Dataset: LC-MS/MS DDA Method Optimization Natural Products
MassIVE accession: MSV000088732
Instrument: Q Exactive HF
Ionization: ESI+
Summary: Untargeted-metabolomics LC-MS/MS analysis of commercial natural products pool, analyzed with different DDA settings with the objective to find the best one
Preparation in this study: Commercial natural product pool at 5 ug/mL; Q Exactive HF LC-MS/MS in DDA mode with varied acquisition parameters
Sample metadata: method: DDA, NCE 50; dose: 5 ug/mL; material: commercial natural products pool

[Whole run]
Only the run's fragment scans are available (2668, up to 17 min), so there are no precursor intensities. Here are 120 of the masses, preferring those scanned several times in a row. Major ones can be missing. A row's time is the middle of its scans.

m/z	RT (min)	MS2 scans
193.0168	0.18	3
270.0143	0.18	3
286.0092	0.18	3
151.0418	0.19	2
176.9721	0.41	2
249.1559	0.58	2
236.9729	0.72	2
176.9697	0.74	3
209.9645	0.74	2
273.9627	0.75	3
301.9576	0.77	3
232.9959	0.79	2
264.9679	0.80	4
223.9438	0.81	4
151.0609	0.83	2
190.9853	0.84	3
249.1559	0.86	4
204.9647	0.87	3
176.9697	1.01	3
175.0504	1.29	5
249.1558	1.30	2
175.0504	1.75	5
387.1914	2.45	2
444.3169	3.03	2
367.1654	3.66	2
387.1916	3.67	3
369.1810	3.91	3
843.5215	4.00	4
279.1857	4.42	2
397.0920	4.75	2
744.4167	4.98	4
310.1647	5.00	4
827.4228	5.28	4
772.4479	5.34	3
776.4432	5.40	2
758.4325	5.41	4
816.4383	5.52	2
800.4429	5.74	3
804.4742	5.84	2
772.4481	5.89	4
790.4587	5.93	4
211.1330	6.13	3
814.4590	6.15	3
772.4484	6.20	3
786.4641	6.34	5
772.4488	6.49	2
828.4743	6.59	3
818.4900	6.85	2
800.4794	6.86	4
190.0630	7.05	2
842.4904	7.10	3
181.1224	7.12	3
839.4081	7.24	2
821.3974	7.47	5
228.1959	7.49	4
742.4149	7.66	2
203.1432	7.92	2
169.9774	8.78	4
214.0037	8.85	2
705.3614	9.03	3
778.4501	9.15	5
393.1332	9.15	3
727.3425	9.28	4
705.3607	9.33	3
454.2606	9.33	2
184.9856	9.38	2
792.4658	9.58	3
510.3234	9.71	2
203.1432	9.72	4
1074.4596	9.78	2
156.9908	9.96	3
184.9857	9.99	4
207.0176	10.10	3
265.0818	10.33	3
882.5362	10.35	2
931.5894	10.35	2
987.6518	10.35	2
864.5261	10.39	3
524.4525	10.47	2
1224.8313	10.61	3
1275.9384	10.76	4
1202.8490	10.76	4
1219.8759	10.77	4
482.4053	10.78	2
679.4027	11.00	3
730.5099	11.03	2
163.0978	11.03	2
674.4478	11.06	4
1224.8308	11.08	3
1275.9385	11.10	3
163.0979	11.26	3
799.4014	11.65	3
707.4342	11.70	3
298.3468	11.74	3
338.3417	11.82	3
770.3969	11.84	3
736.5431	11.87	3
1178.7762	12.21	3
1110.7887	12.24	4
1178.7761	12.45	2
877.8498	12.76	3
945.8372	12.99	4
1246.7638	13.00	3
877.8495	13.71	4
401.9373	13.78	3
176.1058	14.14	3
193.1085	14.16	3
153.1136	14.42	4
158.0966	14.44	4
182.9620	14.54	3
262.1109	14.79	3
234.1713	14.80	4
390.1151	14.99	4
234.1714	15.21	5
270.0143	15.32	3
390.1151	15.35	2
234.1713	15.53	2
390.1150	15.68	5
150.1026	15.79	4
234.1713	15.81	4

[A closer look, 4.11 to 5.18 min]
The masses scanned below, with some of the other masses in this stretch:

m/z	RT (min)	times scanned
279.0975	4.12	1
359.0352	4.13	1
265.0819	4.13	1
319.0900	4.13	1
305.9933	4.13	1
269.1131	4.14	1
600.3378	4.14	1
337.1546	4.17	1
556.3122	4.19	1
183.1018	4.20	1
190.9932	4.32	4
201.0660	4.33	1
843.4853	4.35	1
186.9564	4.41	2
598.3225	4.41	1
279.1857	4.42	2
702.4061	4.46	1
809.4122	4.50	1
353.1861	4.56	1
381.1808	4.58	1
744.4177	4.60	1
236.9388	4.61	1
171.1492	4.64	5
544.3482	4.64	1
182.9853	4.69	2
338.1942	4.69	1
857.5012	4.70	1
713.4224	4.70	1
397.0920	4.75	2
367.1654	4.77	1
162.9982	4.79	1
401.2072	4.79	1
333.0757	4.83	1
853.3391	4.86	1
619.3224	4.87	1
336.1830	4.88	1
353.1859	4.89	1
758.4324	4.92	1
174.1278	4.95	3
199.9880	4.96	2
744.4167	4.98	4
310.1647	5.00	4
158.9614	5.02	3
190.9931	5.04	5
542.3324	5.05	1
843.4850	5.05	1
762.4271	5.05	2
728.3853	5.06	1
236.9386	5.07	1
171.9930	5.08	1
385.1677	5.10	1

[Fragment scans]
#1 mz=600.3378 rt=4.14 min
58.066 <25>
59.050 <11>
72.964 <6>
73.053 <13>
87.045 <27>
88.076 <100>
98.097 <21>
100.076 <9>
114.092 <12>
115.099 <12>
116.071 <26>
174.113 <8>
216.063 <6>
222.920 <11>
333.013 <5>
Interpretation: Likely formula C30H49NO11 ([M+H]+, ion C30H50NO11+). Likely class: Organooxygen compounds.
Assigned peaks: 174.113: C8H16NO3+; 116.071: C5H10NO2+; 114.092: C6H12NO+; 100.076: C5H10NO+; 98.097: C6H12N+; 88.076: C4H10NO+; 87.045: C4H7O2+; 59.050: C3H7O+; 58.066: C3H8N+

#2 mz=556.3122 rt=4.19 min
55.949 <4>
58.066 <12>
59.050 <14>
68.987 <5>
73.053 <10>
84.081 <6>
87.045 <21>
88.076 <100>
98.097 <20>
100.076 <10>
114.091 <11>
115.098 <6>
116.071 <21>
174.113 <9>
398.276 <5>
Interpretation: Likely formula C28H45NO10 ([M+H]+, ion C28H46NO10+).
Assigned peaks: 398.276: C18H40NO8+; 174.113: C8H16NO3+; 116.071: C5H10NO2+; 114.091: C6H12NO+; 100.076: C5H10NO+; 98.097: C6H12N+; 88.076: C4H10NO+; 87.045: C4H7O2+; 84.081: C5H10N+; 59.050: C3H7O+; 58.066: C3H8N+
Ranked candidates for C28H45NO10 [M+H]+: COC1C(O)CC(=O)OC(C)CC=CC=CC(=O)C(C)CC(CC=O)C1OC1OC(C)C(O)C(N(C)C)C1O (in silico) 9%; COC1C(O)CC(=O)OC(C)CC(=O)C=CC=CC(C)CC(CC=O)C1OC1OC(C)C(O)C(N(C)C)C1O 4%; none of these 87%

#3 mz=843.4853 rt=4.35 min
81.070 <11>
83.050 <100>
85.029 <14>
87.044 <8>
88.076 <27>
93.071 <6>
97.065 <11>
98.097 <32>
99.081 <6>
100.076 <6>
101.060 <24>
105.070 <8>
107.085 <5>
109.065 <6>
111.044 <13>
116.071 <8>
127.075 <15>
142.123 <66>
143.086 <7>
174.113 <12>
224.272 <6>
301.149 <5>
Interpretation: Ion formula probably C42H71N2O15+.
Assigned peaks: 301.149: C11H25O9+; 174.113: C8H16NO3+; 143.086: C11H11+; 142.123: C8H16NO+; 127.075: C7H11O2+; 116.071: C5H10NO2+; 111.044: C6H7O2+; 109.065: C7H9O+; 107.085: C8H11+; 105.070: C8H9+; 101.060: C5H9O2+; 100.076: C5H10NO+; 99.081: C6H11O+; 98.097: C6H12N+; 97.065: C6H9O+; 93.071: C7H9+; 88.076: C4H10NO+; 87.044: C4H7O2+; 85.029: C4H5O2+; 83.050: C5H7O+; 81.070: C6H9+

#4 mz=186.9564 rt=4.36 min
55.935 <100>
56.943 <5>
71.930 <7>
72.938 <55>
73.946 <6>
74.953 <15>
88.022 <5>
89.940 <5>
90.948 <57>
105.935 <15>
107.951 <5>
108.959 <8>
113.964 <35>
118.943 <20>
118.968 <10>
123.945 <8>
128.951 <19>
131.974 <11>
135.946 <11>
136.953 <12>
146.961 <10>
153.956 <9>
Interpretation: Likely inorganic or metal-containing ion.

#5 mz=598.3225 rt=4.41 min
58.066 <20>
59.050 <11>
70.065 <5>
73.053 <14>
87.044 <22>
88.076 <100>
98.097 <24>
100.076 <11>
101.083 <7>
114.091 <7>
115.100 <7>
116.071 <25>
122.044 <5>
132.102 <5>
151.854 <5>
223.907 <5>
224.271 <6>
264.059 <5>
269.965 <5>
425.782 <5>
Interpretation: Ranked ion formulas (unconfirmed): C30H48NO11+ 0.68. Under C30H48NO11+: fragment formulas: 87.044 C4H7O2+, 59.050 C3H7O+. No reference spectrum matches.

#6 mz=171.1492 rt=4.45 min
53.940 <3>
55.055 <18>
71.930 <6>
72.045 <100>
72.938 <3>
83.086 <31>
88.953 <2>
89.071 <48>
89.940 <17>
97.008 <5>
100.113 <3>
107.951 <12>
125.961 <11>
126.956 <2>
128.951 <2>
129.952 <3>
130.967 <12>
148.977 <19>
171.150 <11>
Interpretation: Likely formula C9H18N2O ([M+H]+, ion C9H19N2O+).
Assigned peaks: 171.150: C9H19N2O+ precursor; 89.071: C3H9N2O+; 83.086: C6H11+; 72.045: C3H6NO+; 55.055: C4H7+
Ranked candidates for C9H18N2O [M+H]+: 3-Cyclohexyl-1,1-dimethylurea, CN(C)C(=O)NC1CCCCC1 48%; none of these 52%

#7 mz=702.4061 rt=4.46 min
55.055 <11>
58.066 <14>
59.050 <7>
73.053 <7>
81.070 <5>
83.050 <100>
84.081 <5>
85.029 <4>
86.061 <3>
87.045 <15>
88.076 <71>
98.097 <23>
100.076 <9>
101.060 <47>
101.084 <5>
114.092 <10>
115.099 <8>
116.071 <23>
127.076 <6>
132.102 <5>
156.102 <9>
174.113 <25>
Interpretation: Likely Turimycin, COC1C(O)CC(=O)OC(C)CC=CC=CC(O)C(C)CC(CC=O)C1OC1OC(C)C(OC2CC(C)(O)C(O)C(C)O2)C(N(C)C)C1O (C35H59NO13, [M+H]+). Likely class: Organooxygen compounds.
Assigned peaks: 174.113: C8H16NO3+; 156.102: C8H14NO2+; 132.102: C6H14NO2+; 127.076: C7H11O2+; 116.071: C5H10NO2+; 114.092: C6H12NO+; 101.060: C5H9O2+; 100.076: C5H10NO+; 98.097: C6H12N+; 88.076: C4H10NO+; 87.045: C4H7O2+; 85.029: C4H5O2+; 84.081: C5H10N+; 83.050: C5H7O+; 81.070: C6H9+; 59.050: C3H7O+; 58.066: C3H8N+; 55.055: C4H7+
Ranked candidates for C35H59NO13 [M+H]+: Turimycin, COC1C(O)CC(=O)OC(C)CC=CC=CC(O)C(C)CC(CC=O)C1OC1OC(C)C(OC2CC(C)(O)C(O)C(C)O2)C(N(C)C)C1O 75%; COC1C(O)CC(=O)OC(C)CC=CC=CC(O)C(C)CC(C(C)=O)C1OC1OC(C)C(OC2CC(C)(O)C(O)C(C)O2)C(N(C)C)C1O 4%; none of these 21%

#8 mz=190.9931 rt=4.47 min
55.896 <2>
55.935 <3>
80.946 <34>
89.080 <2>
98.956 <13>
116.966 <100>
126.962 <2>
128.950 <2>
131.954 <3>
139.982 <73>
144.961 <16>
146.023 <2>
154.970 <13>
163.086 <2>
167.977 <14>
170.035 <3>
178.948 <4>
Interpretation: Likely inorganic or metal-containing ion.

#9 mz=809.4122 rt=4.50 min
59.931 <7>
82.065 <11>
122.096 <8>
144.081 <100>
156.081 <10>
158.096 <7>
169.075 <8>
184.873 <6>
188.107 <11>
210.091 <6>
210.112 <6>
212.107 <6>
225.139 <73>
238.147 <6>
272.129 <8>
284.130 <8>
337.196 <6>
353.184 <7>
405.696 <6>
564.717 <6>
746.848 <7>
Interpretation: Likely formula C46H56N4O9 ([M+H]+, ion C46H57N4O9+).
Assigned peaks: 337.196: C26H25+; 272.129: C16H18NO3+; 225.139: C15H17N2+; 212.107: C14H14NO+; 210.091: C14H12NO+; 188.107: C12H14NO+; 158.096: C11H12N+; 156.081: C11H10N+; 144.081: C10H10N+; 122.096: C8H12N+; 82.065: C5H8N+
Ranked candidates for C46H56N4O9 [M+H]+: Vinepidine, CCC1CC2CN(CCc3c([nH]c4ccccc34)C(C(=O)OC)(c3cc4c(cc3OC)N(C=O)C3C(O)(C(=O)OC)C(OC(C)=O)C5(CC)C=CCN6CCC43C65)C2)C1 14%; Leurosine, CCC12CN3CCc4c([nH]c5ccccc45)C(C(=O)OC)(c4cc5c(cc4OC)N(C)C4C(O)(C(=O)OC)C(OC(C)=O)C6(CC)C=CCN7CCC54C76)CC(C3)C1O2 13%; CCC1(O)CN2CCc3c([nH]c4ccccc34)C1C(C=C(C(=O)OC)c1cc3c(cc1OC)N(C)C1C(O)(C(=O)OC)C(OC(C)=O)C4(CC)C=CCN5CCC31C54)C2 4%; none of these 69%

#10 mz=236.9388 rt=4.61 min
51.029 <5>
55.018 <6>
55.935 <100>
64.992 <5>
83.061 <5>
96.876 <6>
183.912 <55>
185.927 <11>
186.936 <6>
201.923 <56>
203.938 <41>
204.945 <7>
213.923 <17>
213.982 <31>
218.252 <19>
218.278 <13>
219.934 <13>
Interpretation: Likely inorganic or metal-containing ion.

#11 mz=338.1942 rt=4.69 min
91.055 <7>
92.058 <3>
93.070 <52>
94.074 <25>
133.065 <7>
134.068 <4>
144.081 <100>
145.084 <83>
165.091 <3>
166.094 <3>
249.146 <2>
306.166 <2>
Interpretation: The ion is C21H25N2O2+. Likely class: Ibogan-type alkaloids. The selected precursor is its M+1 isotope peak.

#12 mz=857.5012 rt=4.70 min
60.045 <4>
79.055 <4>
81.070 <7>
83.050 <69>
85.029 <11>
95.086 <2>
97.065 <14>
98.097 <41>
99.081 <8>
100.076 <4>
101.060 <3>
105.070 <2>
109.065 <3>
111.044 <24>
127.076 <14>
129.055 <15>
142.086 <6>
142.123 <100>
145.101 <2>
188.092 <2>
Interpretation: Ion formula probably C43H73N2O15+.
Assigned peaks: 142.123: C8H16NO+; 142.086: C7H12NO2+; 129.055: C6H9O3+; 127.076: C7H11O2+; 111.044: C6H7O2+; 99.081: C6H11O+; 98.097: C6H12N+; 97.065: C6H9O+; 85.029: C4H5O2+; 83.050: C5H7O+; 81.070: C6H9+; 60.045: C2H6NO+

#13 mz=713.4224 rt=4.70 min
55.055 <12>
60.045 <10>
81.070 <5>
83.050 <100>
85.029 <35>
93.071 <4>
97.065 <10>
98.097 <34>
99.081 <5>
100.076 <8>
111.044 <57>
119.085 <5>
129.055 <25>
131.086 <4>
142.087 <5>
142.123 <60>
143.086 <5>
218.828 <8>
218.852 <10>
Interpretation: Ion formula probably C36H61N2O12+.
Assigned peaks: 143.086: C11H11+; 142.123: C8H16NO+; 142.087: C7H12NO2+; 131.086: C10H11+; 129.055: C6H9O3+; 119.085: C9H11+; 111.044: C6H7O2+; 100.076: C5H10NO+; 99.081: C6H11O+; 98.097: C6H12N+; 97.065: C6H9O+; 93.071: C7H9+; 85.029: C4H5O2+; 83.050: C5H7O+; 81.070: C6H9+; 60.045: C2H6NO+; 55.055: C4H7+

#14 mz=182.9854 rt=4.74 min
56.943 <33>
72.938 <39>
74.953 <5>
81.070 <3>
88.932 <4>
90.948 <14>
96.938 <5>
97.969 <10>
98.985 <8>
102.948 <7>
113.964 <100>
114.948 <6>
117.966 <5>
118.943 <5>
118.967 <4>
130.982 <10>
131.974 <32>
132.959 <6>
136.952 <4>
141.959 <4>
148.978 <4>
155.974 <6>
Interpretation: Likely inorganic or metal-containing ion.

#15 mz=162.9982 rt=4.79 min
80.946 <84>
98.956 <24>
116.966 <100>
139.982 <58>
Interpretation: Likely inorganic or metal-containing ion.

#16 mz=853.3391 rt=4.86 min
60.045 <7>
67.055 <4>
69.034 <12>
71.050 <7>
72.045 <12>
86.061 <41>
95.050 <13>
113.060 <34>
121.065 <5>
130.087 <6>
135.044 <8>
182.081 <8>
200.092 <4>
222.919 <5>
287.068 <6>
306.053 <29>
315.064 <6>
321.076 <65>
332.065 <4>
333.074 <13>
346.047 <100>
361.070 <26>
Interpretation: Low-mass fragments fit 130.087 C6H12NO2+, 121.065 C8H9O+, 113.060 C6H9O2+, 95.050 C6H7O+, 86.061 C4H8NO+. No confident formula. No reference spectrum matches.

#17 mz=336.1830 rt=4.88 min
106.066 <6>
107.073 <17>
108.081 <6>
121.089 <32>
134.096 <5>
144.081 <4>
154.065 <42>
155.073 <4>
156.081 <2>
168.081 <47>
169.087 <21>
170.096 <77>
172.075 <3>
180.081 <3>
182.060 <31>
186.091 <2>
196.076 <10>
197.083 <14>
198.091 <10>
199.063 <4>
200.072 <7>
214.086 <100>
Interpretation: Low-mass fragments fit 170.096 C12H12N+, 108.081 C7H10N+, 106.066 C7H8N+. No confident formula. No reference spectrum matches.

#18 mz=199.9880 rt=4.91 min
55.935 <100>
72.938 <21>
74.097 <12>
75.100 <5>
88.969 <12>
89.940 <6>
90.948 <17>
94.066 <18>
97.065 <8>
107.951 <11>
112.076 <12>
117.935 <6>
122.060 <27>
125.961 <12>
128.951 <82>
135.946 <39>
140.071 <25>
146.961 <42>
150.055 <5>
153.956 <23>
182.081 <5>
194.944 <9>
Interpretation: Likely inorganic or metal-containing ion.

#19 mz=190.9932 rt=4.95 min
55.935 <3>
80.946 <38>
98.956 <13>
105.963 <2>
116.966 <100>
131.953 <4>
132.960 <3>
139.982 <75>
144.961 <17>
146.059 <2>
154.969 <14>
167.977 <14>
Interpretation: Likely inorganic or metal-containing ion.

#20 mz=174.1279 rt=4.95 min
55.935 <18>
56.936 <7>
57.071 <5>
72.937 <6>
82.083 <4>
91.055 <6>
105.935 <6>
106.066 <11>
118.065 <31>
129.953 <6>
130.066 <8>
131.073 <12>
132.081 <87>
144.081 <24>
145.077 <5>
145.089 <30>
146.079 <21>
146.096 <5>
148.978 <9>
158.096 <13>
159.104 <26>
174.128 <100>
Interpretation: Likely 2,2,4-Trimethyl-1,2-dihydroquinoline, CC1=CC(C)(C)Nc2ccccc21 (C12H15N, [M+H]+). Likely class: Quinolines and derivatives.
Assigned peaks: 174.128: C12H16N+ precursor; 159.104: C11H13N+•; 158.096: C11H12N+; 146.096: C10H12N+; 145.089: C10H11N+•; 144.081: C10H10N+; 132.081: C9H10N+; 131.073: C9H9N+•; 130.066: C9H8N+; 118.065: C8H8N+; 106.066: C7H8N+; 91.055: C7H7+; 57.071: C4H9+
Ranked candidates for C12H15N [M+H]+: 2,2,4-Trimethyl-1,2-dihydroquinoline, CC1=CC(C)(C)Nc2ccccc21 88%; none of these 12%

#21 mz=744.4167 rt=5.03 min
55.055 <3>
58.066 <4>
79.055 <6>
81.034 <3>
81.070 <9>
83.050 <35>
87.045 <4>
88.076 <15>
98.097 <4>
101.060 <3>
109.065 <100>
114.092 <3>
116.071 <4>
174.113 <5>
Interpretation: [M+H]+ of C37H61NO14; best candidate, uncertain: Leucomycin A9, COC1C(O)CC(=O)OC(C)CC=CC=CC(O)C(C)CC(CC=O)C1OC1OC(C)C(OC2CC(C)(O)C(OC(C)=O)C(C)O2)C(N(C)C)C1O. Likely class: Organooxygen compounds.
Assigned peaks: 174.113: C8H16NO3+; 116.071: C5H10NO2+; 109.065: C7H9O+; 98.097: C6H12N+; 88.076: C4H10NO+; 83.050: C5H7O+; 81.070: C6H9+; 79.055: C6H7+; 58.066: C3H8N+
Ranked candidates for C37H61NO14 [M+H]+: Leucomycin A9, COC1C(O)CC(=O)OC(C)CC=CC=CC(O)C(C)CC(CC=O)C1OC1OC(C)C(OC2CC(C)(O)C(OC(C)=O)C(C)O2)C(N(C)C)C1O 67%; COC1C(OC(C)=O)CC(=O)OC(C)CC=CC=CC(O)C(C)CC(CC=O)C1OC1OC(C)C(OC2CC(C)(O)C(O)C(C)O2)C(N(C)C)C1O 4%; none of these 29%

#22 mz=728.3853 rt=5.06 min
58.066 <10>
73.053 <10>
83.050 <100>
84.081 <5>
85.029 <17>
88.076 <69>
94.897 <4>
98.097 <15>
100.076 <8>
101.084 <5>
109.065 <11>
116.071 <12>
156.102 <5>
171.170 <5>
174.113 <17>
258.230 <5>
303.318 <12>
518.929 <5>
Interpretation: Likely formula C36H57NO14 ([M+H]+, ion C36H58NO14+). Likely class: Organooxygen compounds.
Assigned peaks: 174.113: C8H16NO3+; 156.102: C8H14NO2+; 116.071: C5H10NO2+; 109.065: C7H9O+; 100.076: C5H10NO+; 98.097: C6H12N+; 88.076: C4H10NO+; 85.029: C4H5O2+; 84.081: C5H10N+; 83.050: C5H7O+; 58.066: C3H8N+

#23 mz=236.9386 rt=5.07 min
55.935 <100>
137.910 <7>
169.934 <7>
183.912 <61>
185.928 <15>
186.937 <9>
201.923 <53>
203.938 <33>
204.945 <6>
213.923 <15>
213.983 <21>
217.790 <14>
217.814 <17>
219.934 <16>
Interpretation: Likely inorganic or metal-containing ion.

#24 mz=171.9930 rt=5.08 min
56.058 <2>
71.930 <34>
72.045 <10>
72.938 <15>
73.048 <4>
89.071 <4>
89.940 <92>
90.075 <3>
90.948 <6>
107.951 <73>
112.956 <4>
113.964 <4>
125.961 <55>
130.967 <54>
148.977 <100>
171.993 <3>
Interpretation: Likely inorganic or metal-containing ion.

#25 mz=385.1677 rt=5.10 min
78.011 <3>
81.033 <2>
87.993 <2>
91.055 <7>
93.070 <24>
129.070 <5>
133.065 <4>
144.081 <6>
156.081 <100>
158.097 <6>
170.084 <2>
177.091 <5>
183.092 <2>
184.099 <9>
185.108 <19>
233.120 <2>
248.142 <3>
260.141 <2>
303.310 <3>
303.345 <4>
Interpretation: Ion formula probably C22H26ClN2O2+.
Assigned peaks: 185.108: C12H13N2+; 177.091: C11H13O2+; 158.097: C11H12N+; 156.081: C11H10N+; 144.081: C10H10N+; 133.065: C9H9O+; 129.070: C10H9+; 93.070: C7H9+; 91.055: C7H7+

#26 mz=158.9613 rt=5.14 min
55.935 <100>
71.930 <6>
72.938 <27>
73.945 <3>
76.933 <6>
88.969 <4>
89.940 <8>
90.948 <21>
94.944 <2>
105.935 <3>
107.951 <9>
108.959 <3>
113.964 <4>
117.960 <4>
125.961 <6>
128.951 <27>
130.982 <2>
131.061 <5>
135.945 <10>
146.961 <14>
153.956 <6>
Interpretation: Likely salt cluster ion.

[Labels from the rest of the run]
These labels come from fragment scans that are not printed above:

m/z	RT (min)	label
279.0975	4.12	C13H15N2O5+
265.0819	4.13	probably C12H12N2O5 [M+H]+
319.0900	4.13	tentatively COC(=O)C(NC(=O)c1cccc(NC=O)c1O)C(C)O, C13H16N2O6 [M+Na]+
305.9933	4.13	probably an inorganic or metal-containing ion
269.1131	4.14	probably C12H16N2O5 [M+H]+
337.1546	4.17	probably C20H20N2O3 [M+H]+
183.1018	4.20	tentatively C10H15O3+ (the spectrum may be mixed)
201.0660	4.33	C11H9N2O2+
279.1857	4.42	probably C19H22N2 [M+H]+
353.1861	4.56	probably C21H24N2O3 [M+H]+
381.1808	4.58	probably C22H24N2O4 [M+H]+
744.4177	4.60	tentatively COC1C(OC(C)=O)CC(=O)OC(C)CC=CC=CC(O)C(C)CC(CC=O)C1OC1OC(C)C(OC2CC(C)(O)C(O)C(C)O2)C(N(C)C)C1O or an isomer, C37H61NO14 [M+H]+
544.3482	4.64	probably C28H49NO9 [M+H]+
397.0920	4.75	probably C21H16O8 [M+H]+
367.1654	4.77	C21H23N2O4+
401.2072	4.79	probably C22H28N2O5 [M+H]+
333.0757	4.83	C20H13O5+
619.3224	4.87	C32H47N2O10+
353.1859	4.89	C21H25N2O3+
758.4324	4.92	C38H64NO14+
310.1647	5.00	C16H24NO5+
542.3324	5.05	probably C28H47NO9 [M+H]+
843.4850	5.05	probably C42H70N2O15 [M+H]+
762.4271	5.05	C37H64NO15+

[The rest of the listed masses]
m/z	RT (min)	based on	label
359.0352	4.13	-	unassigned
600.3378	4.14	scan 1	probably C30H49NO11 [M+H]+
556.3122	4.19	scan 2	probably C28H45NO10 [M+H]+
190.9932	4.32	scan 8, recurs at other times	probably an inorganic or metal-containing ion (perhaps background, or a peak's tail)
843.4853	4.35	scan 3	tentatively C42H71N2O15+
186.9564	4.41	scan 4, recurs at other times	probably an inorganic or metal-containing ion (perhaps background, or a peak's tail)
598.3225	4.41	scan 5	unassigned
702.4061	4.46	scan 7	likely Turimycin, C35H59NO13 [M+H]+
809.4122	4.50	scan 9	probably C46H56N4O9 [M+H]+
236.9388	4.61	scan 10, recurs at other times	probably an inorganic or metal-containing ion (perhaps background, or a peak's tail)
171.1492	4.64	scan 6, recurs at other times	probably C9H18N2O [M+H]+ (perhaps background, or a peak's tail)
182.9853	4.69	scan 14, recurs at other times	probably an inorganic or metal-containing ion (perhaps background, or a peak's tail)
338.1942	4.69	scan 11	perhaps an isotope peak of C21H25N2O2+
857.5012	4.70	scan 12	tentatively C43H73N2O15+
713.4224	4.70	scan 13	tentatively C36H61N2O12+
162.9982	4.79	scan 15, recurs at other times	probably an inorganic or metal-containing ion (perhaps background, or a peak's tail)
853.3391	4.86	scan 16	unassigned
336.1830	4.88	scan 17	unassigned
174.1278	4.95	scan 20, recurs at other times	likely 2,2,4-Trimethyl-1,2-dihydroquinoline, C12H15N [M+H]+, usually a lab contaminant (perhaps background, or a peak's tail)
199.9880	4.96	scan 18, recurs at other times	probably an inorganic or metal-containing ion (perhaps background, or a peak's tail)
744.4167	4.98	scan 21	tentatively Leucomycin A9, C37H61NO14 [M+H]+
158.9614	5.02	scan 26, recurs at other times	probably a salt cluster ion (perhaps background, or a peak's tail)
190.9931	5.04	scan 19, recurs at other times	probably an inorganic or metal-containing ion (perhaps background, or a peak's tail)
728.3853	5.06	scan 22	probably C36H57NO14 [M+H]+
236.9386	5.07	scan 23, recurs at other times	probably an inorganic or metal-containing ion (perhaps background, or a peak's tail)
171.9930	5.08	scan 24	probably an inorganic or metal-containing ion
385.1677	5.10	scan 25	tentatively C22H26ClN2O2+